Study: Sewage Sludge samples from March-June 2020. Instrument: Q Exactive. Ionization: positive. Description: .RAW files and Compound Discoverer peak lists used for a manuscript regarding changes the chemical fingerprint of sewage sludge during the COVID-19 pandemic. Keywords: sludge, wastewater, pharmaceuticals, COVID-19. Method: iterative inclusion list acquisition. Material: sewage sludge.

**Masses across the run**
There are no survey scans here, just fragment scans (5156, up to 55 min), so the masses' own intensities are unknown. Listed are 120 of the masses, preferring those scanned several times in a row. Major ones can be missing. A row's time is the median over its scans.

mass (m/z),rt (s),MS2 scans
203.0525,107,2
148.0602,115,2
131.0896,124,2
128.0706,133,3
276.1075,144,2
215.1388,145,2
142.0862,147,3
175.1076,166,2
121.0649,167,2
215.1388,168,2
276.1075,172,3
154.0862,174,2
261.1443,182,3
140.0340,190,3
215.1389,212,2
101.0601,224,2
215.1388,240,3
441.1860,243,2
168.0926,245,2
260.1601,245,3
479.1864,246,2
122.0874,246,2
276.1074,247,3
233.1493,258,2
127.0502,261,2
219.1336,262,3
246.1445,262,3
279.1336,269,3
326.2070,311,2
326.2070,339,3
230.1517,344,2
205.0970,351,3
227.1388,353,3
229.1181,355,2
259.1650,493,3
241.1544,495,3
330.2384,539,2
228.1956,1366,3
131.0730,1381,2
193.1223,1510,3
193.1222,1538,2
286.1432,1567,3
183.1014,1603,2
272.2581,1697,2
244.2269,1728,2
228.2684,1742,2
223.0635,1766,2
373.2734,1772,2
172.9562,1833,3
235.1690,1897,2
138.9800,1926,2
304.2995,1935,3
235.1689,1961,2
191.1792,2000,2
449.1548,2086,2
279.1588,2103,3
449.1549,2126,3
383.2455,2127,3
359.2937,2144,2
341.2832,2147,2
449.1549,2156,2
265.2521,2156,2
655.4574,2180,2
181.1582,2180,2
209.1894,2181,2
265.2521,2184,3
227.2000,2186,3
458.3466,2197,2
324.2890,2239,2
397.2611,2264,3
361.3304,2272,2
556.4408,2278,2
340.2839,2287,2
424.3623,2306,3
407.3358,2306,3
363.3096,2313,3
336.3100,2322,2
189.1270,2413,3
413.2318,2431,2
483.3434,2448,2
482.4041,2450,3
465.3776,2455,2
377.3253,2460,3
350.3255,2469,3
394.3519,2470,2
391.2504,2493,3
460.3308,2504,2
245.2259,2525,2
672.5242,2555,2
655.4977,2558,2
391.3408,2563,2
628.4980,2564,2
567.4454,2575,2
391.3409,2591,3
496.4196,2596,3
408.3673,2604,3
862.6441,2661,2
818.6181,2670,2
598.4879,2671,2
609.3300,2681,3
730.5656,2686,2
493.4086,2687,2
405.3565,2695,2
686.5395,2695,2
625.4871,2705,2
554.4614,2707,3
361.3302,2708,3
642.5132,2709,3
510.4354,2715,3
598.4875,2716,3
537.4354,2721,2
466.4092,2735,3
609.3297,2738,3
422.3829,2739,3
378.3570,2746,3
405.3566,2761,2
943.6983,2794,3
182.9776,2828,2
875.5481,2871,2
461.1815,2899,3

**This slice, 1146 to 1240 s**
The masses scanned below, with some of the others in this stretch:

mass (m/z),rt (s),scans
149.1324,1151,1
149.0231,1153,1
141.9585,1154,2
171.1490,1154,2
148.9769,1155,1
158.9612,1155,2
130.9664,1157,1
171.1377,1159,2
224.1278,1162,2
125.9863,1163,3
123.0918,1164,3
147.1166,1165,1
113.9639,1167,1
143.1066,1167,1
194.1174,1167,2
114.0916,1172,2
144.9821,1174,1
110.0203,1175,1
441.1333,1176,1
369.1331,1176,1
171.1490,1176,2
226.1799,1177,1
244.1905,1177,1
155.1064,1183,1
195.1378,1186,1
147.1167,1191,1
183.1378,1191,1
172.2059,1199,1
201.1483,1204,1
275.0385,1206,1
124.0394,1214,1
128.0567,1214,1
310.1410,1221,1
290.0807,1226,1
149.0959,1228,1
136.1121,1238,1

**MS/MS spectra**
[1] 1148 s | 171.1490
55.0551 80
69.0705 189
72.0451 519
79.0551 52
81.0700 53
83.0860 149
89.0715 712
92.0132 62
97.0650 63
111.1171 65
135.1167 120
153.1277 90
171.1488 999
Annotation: [M+H]+ of C9H18N2O; best candidate, uncertain: 3-Cyclohexyl-1,1-dimethylurea, CN(C)C(=O)NC1CCCCC1. (p = 0.60).
Possible structures for C9H18N2O [M+H]+ (probability): 3-Cyclohexyl-1,1-dimethylurea, CN(C)C(=O)NC1CCCCC1: 0.60; other: 0.40
Peaks: 55.0551 = C4H7+; 69.0705 = C5H9+; 72.0451 = C3H6NO+ (C6H13N lost); 79.0551 = C6H7+; 81.0700 = C6H9+ (C3H10N2O lost); 83.0860 = C6H11+ (C3H8N2O lost); 89.0715 = C3H9N2O+ (C6H10 lost); 97.0650 = C6H9O+ (C3H10N2 lost); 111.1171 = C8H15+ (CH4N2O lost); 171.1488 = C9H19N2O+ (precursor)

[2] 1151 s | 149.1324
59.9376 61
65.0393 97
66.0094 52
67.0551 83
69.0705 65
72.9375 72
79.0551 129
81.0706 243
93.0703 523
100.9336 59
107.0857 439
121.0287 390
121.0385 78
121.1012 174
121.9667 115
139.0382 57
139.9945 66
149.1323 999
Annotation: Ion formula C11H17+; adduct and structure open. (p = 1.00).
Peaks: 65.0393 = C5H5+ (C6H12 lost); 67.0551 = C5H7+ (C6H10 lost); 69.0705 = C5H9+ (C6H8 lost); 79.0551 = C6H7+ (C5H10 lost); 81.0706 = C6H9+ (C5H8 lost); 93.0703 = C7H9+ (C4H8 lost); 107.0857 = C8H11+ (C3H6 lost); 121.1012 = C9H13+ (C2H4 lost); 149.1323 = C11H17+ (precursor)

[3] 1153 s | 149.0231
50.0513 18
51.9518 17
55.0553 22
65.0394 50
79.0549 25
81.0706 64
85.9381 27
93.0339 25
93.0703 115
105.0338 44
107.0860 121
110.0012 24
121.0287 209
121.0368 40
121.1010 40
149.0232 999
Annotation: Ion formula C8H5O3+; adduct and structure open.

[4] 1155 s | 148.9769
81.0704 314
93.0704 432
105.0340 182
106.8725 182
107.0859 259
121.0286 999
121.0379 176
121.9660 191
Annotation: Neutral losses: HCN to 121.9660.

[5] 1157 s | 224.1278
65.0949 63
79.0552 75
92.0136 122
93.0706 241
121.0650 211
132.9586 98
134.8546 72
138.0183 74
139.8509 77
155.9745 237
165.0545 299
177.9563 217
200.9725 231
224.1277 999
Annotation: Tentative composition C12H18NO3+. (p = 0.82).
Peaks: 79.0552 = C6H7+; 93.0706 = C7H9+; 121.0650 = C8H9O+; 138.0183 = C6H4NO3+ (C6H14 lost); 165.0545 = C9H9O3+ (C3H9N lost); 224.1277 = C12H18NO3+ (precursor)

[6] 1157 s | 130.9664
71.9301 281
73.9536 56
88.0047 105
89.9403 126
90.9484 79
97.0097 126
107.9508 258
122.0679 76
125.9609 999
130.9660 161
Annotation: Likely inorganic or metal-containing ion. (p = 0.80)

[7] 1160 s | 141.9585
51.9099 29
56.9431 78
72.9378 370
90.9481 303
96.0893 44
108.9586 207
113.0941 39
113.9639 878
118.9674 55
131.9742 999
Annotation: Likely inorganic or metal-containing ion. (p = 0.80)

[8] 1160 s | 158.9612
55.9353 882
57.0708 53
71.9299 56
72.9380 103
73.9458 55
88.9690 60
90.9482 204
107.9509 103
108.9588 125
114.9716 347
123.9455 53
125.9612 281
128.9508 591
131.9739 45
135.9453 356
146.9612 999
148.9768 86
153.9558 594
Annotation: Likely inorganic or metal-containing ion. (p = 0.80)

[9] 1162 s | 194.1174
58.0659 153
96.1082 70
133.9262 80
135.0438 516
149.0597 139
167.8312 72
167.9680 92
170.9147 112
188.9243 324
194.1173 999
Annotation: [M]+ of C11H16NO2; best candidate, uncertain: (4-carboxyphenyl)methyl-trimethylazanium, C[N+](C)(C)Cc1ccc(C(=O)O)cc1. (p = 0.65).
Possible structures for C11H16NO2 [M]+ (probability): (4-carboxyphenyl)methyl-trimethylazanium, C[N+](C)(C)Cc1ccc(C(=O)O)cc1: 0.65; (3-carboxyphenyl)methyl-trimethylazanium, C[N+](C)(C)Cc1cccc(C(=O)O)c1: 0.03; other: 0.32
Peaks: 58.0659 = C3H8N+; 135.0438 = C8H7O2+ (C3H9N lost); 149.0597 = C9H9O2+ (C2H7N lost); 194.1173 = C11H16NO2+ (precursor)

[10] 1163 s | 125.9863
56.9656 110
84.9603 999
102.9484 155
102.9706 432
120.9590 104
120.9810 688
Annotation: Likely inorganic or metal-containing ion. (p = 0.80)

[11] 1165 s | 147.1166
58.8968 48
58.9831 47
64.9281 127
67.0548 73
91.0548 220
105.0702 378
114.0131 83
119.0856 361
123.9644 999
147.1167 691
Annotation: Tentative composition C11H15+.

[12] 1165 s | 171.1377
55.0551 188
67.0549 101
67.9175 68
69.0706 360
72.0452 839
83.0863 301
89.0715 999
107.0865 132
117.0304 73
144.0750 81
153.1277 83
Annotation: Likely formula C10H18O2 ([M+H]+, ion C10H19O2+).

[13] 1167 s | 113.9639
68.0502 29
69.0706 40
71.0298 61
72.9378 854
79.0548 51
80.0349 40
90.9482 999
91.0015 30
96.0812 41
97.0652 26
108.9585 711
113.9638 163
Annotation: Probably not a sample metabolite as such: iron adduct ion, FeC2H4NO+. (p = 0.97)

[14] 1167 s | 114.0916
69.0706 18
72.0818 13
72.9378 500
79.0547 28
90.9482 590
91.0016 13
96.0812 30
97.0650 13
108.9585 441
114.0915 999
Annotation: Tentative composition C6H12NO+. Some main peaks are unassigned, so the spectrum may be mixed.

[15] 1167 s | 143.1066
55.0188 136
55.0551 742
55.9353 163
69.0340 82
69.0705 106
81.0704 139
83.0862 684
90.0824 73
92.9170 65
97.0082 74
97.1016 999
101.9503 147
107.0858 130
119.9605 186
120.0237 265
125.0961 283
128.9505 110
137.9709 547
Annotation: [M+H]+ of C8H14O2; best candidate, uncertain: gamma-Octanolactone, CCCCC1CCC(=O)O1. (p = 0.51). Likely class: Lactones.
Possible structures for C8H14O2 [M+H]+ (probability): gamma-Octanolactone, CCCCC1CCC(=O)O1: 0.51; CCCC1CCCC(=O)O1: 0.17; other: 0.32
Peaks: 55.0188 = C3H3O+ (C5H12O lost); 55.0551 = C4H7+ (C4H8O2 lost); 69.0340 = C4H5O+ (C4H10O lost); 69.0705 = C5H9+ (C3H6O2 lost); 81.0704 = C6H9+ (C2H6O2 lost); 83.0862 = C6H11+ (C2H4O2 lost); 97.1016 = C7H13+ (CH2O2 lost); 107.0858 = C8H11+ (2 H2O lost); 125.0961 = C8H13O+ (H2O lost)

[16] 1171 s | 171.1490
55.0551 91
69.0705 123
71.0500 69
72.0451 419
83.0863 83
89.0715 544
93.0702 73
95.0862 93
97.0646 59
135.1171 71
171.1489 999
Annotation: [M+H]+ of C9H18N2O; best candidate, uncertain: 3-Cyclohexyl-1,1-dimethylurea, CN(C)C(=O)NC1CCCCC1. (p = 0.60).
Possible structures for C9H18N2O [M+H]+ (probability): 3-Cyclohexyl-1,1-dimethylurea, CN(C)C(=O)NC1CCCCC1: 0.60; other: 0.40
Peaks: 55.0551 = C4H7+; 69.0705 = C5H9+; 71.0500 = C4H7O+; 72.0451 = C3H6NO+ (C6H13N lost); 83.0863 = C6H11+ (C3H8N2O lost); 89.0715 = C3H9N2O+ (C6H10 lost); 93.0702 = C7H9+; 95.0862 = C7H11+ (C2H8N2O lost); 97.0646 = C6H9O+ (C3H10N2 lost); 171.1489 = C9H19N2O+ (precursor)

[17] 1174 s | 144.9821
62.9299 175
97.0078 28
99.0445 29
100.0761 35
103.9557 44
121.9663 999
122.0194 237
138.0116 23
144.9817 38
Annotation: Likely inorganic or metal-containing ion. (p = 0.80)

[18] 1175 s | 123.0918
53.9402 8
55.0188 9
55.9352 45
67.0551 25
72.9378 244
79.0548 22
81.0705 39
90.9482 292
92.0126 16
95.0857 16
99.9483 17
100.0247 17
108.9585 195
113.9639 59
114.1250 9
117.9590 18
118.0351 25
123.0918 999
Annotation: Tentative composition C7H11N2+. The call may need more than this one scan.

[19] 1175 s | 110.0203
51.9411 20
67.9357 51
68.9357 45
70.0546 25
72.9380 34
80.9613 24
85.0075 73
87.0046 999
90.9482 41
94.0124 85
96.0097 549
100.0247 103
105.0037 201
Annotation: Likely inorganic or metal-containing ion. (p = 0.92)

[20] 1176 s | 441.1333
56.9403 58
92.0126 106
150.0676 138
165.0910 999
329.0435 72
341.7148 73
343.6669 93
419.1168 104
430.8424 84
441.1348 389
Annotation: Formula candidates: C27H21O6+ 0.35.

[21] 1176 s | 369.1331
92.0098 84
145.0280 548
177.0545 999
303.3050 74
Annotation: Tentative composition C21H21O6+. (p = 0.68). Likely class: Cinnamic acids and derivatives.
Peaks: 145.0280 = C9H5O2+; 177.0545 = C10H9O3+

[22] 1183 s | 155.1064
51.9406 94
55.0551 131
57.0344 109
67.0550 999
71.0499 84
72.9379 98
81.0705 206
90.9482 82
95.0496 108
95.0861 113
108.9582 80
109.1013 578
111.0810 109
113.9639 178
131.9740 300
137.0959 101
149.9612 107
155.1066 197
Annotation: Likely formula C9H14O2 ([M+H]+, ion C9H15O2+). (p = 0.89).
Peaks: 55.0551 = C4H7+; 57.0344 = C3H5O+ (C6H10O lost); 67.0550 = C5H7+ (C4H8O2 lost); 71.0499 = C4H7O+ (C5H8O lost); 81.0705 = C6H9+ (C3H6O2 lost); 95.0496 = C6H7O+ (C3H8O lost); 95.0861 = C7H11+ (C2H4O2 lost); 109.1013 = C8H13+ (CH2O2 lost); 111.0810 = C7H11O+ (C2H4O lost); 137.0959 = C9H13O+ (H2O lost); 155.1066 = C9H15O2+ (precursor)

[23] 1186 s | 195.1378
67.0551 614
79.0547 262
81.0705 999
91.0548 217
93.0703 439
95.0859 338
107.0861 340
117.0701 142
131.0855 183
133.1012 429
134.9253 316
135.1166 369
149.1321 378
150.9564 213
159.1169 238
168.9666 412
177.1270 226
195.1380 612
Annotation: Ion formula C12H19O2+; adduct and structure open. (p = 1.00).
Peaks: 67.0551 = C5H7+; 79.0547 = C6H7+; 81.0705 = C6H9+; 91.0548 = C7H7+; 93.0703 = C7H9+; 95.0859 = C7H11+; 107.0861 = C8H11+ (C4H8O2 lost); 117.0701 = C9H9+; 131.0855 = C10H11+; 133.1012 = C10H13+ (C2H6O2 lost); 135.1166 = C10H15+ (C2H4O2 lost); 149.1321 = C11H17+ (CH2O2 lost); 159.1169 = C12H15+ (2 H2O lost); 177.1270 = C12H17O+ (H2O lost); 195.1380 = C12H19O2+ (precursor)

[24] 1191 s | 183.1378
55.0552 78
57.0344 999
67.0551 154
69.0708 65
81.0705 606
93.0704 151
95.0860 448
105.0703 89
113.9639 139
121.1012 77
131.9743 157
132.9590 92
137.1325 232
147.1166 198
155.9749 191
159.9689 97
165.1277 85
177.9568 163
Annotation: Ion formula C11H19O2+; adduct and structure open. (p = 1.00).
Peaks: 55.0552 = C4H7+; 57.0344 = C3H5O+; 67.0551 = C5H7+; 69.0708 = C5H9+; 81.0705 = C6H9+; 93.0704 = C7H9+ (C4H10O2 lost); 95.0860 = C7H11+ (C4H8O2 lost); 105.0703 = C8H9+; 121.1012 = C9H13+ (C2H6O2 lost); 137.1325 = C10H17+ (CH2O2 lost); 147.1166 = C11H15+ (2 H2O lost); 165.1277 = C11H17O+ (H2O lost)

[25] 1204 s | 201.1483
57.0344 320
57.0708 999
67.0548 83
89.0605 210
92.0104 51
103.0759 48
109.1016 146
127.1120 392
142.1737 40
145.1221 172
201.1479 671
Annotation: Ion formula C11H21O3+; adduct and structure open. (p = 1.00).
Peaks: 57.0344 = C3H5O+; 57.0708 = C4H9+; 67.0548 = C5H7+; 103.0759 = C5H11O2+ (C6H10O lost); 109.1016 = C8H13+ (C3H8O3 lost); 127.1120 = C8H15O+ (C3H6O2 lost); 145.1221 = C8H17O2+ (C3H4O lost); 201.1479 = C11H21O3+ (precursor)

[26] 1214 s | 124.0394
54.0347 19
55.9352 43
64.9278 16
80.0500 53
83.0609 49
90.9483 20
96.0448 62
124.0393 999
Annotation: Likely formula C6H5NO2 ([M+H]+, ion C6H6NO2+). (p = 0.84). Likely class: Pyridines and derivatives.
Possible structures for C6H5NO2 [M+H]+ (probability): nicotinic acid, O=C(O)c1cccnc1: 0.19; Isonicotinic acid, O=C(O)c1ccncc1: 0.03; other: 0.78
Peaks: 54.0347 = C3H4N+ (C3H2O2 lost); 80.0500 = C5H6N+ (CO2 lost); 96.0448 = C5H6NO+ (CO lost); 124.0393 = C6H6NO2+ (precursor)

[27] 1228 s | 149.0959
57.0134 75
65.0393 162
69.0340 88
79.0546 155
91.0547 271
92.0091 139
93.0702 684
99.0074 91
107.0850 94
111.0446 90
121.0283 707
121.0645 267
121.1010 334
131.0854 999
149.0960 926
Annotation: Ion formula C10H13O+; adduct and structure open. (p = 1.00).
Peaks: 65.0393 = C5H5+ (C5H8O lost); 69.0340 = C4H5O+ (C6H8 lost); 79.0546 = C6H7+ (C4H6O lost); 91.0547 = C7H7+ (C3H6O lost); 93.0702 = C7H9+ (C3H4O lost); 107.0850 = C8H11+ (C2H2O lost); 121.0645 = C8H9O+ (C2H4 lost); 121.1010 = C9H13+ (CO lost); 131.0854 = C10H11+ (H2O lost); 149.0960 = C10H13O+ (precursor)

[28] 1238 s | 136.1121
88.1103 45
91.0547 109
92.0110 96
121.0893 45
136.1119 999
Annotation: Ion formula C9H14N+; adduct and structure open. (p = 0.95).
Peaks: 91.0547 = C7H7+ (C2H7N lost); 121.0893 = C8H11N+•; 136.1119 = C9H14N+ (precursor)

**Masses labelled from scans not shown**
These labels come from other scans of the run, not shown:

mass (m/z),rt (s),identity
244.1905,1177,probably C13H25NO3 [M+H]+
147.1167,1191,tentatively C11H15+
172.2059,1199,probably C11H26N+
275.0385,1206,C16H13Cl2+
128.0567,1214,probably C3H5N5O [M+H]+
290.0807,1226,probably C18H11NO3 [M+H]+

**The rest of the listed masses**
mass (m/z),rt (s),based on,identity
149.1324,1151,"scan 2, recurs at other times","C11H17+ (perhaps background, or a peak's tail)"
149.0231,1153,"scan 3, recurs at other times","probably C8H5O3+ (perhaps background, or a peak's tail)"
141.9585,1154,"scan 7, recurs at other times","probably an inorganic or metal-containing ion (perhaps background, or a peak's tail)"
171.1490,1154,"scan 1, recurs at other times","tentatively 3-Cyclohexyl-1,1-dimethylurea, C9H18N2O [M+H]+ (perhaps background, or a peak's tail)"
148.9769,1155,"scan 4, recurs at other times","no label (perhaps background, or a peak's tail)"
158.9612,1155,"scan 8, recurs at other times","probably an inorganic or metal-containing ion (perhaps background, or a peak's tail)"
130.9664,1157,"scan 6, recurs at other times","probably an inorganic or metal-containing ion (perhaps background, or a peak's tail)"
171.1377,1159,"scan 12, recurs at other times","probably C10H18O2 [M+H]+ (perhaps background, or a peak's tail)"
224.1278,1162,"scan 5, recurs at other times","tentatively C12H18NO3+ (perhaps background, or a peak's tail)"
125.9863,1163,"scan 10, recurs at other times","probably an inorganic or metal-containing ion (perhaps background, or a peak's tail)"
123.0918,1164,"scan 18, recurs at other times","tentatively C7H11N2+ (perhaps background, or a peak's tail)"
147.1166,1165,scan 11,tentatively C11H15+
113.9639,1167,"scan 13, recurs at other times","probably an iron adduct ion (perhaps background, or a peak's tail)"
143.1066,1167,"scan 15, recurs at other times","tentatively gamma-Octanolactone, C8H14O2 [M+H]+ (perhaps background, or a peak's tail)"
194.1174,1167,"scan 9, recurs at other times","tentatively (4-carboxyphenyl)methyl-trimethylazanium, C11H16NO2 [M]+, usually a lab contaminant (perhaps background, or a peak's tail)"
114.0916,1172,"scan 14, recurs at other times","tentatively C6H12NO+ (the spectrum may be mixed) (perhaps background, or a peak's tail)"
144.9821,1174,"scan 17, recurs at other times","probably an inorganic or metal-containing ion (perhaps background, or a peak's tail)"
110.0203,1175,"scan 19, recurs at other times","probably an inorganic or metal-containing ion (perhaps background, or a peak's tail)"
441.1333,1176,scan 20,no label
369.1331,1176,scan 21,tentatively C21H21O6+
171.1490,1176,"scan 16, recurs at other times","tentatively 3-Cyclohexyl-1,1-dimethylurea, C9H18N2O [M+H]+ (perhaps background, or a peak's tail)"
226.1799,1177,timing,probably [M+H-H2O]+ of the molecule that gives 244.1905 (C13H25NO3)
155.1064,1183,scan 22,probably C9H14O2 [M+H]+
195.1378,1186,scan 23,C12H19O2+
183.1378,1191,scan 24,C11H19O2+
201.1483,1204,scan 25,C11H21O3+
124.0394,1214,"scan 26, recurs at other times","probably C6H5NO2 [M+H]+ (perhaps background, or a peak's tail)"
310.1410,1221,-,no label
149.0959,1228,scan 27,C10H13O+
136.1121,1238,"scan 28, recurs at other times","C9H14N+ (perhaps background, or a peak's tail)"

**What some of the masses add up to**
- At 1177 s, 2 masses probably come from one molecule, C13H25NO3: 244.1905 [M+H]+ and 226.1799 [M+H-H2O]+.